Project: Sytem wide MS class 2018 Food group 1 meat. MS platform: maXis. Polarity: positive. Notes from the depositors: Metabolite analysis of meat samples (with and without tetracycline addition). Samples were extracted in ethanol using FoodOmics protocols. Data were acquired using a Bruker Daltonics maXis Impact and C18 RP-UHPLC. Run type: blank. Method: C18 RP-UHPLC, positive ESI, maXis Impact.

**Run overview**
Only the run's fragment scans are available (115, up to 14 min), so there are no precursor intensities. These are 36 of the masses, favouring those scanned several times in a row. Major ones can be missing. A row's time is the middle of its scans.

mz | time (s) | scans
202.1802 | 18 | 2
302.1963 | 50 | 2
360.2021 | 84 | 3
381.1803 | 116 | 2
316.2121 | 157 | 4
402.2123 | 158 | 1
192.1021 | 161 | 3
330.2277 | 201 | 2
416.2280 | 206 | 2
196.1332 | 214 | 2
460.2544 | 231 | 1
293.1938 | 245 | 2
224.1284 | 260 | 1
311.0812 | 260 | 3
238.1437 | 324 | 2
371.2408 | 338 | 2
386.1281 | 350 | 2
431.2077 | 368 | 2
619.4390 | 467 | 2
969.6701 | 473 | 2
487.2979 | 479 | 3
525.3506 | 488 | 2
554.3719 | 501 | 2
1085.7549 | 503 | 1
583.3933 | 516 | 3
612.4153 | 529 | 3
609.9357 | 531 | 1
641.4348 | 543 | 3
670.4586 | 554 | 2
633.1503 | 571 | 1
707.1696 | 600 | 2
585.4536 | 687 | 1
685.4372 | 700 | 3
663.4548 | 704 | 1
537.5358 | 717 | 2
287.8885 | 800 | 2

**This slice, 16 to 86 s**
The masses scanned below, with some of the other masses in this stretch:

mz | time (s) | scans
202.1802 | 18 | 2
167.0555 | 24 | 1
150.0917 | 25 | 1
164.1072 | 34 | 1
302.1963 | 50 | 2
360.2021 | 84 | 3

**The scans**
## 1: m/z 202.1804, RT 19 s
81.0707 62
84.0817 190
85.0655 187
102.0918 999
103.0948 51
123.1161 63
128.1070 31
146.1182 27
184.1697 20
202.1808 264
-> Level 2: 4-Hydroxy-1-(2-hydroxyethyl)-2,2,6,6-tetramethylpiperidine | C11H23NO2 | [M+H]+ | CC1(C)CC(O)CC(C)(C)N1CCO.
Assigned peaks:
  m/z 81.0707 C6H9+
  m/z 84.0817 C5H10N+ tetrahydropyridinium (piperidine type)
  m/z 85.0655 C5H9O+
  m/z 102.0918 C5H12NO+
  m/z 123.1161 C9H15+
  m/z 128.1070 C7H14NO+ loss of C4H10O
  m/z 146.1182 C7H16NO2+ loss of C4H8
  m/z 202.1808 C11H24NO2+ precursor

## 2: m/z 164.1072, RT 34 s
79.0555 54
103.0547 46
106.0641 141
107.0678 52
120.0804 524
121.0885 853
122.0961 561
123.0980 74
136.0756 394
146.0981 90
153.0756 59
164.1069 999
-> C10H14NO+; most likely C10H13NO as [M+H]+. No structure assigned.
Assigned peaks:
  m/z 103.0547 C8H7+ loss of C2H7NO
  m/z 120.0804 C8H10N+ loss of C2H4O
  m/z 121.0885 C8H11N+•
  m/z 122.0961 C8H12N+ loss of C2H2O
  m/z 136.0756 C8H10NO+ loss of C2H4
  m/z 164.1069 C10H14NO+ precursor

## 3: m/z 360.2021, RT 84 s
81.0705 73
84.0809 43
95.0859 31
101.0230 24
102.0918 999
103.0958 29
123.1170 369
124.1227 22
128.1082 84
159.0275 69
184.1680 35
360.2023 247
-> C17H30NO7+; most likely C17H29NO7 as [M+H]+. No structure assigned.
Chance of each structure for C17H29NO7 [M+H]+:
  CC1(C)CC(OC(=O)CC(CC(=O)O)C(=O)O)CC(C)(C)N1CCO (in silico) (0.13)
  other (0.87)
Assigned peaks:
  m/z 81.0705 C6H9+
  m/z 84.0809 C5H10N+
  m/z 102.0918 C5H12NO+
  m/z 123.1170 C9H15+
  m/z 360.2023 C17H30NO7+ precursor

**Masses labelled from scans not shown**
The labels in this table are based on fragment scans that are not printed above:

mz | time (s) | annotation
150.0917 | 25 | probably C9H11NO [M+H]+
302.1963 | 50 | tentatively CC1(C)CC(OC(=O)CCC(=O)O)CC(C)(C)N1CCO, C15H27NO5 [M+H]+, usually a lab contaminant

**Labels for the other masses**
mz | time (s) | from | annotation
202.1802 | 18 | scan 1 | putatively 4-Hydroxy-1-(2-hydroxyethyl)-2,2,6,6-tetramethylpiperidine, C11H23NO2 [M+H]+, usually a lab contaminant
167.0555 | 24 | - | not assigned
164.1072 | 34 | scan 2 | probably C10H13NO [M+H]+
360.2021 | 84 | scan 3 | probably C17H29NO7 [M+H]+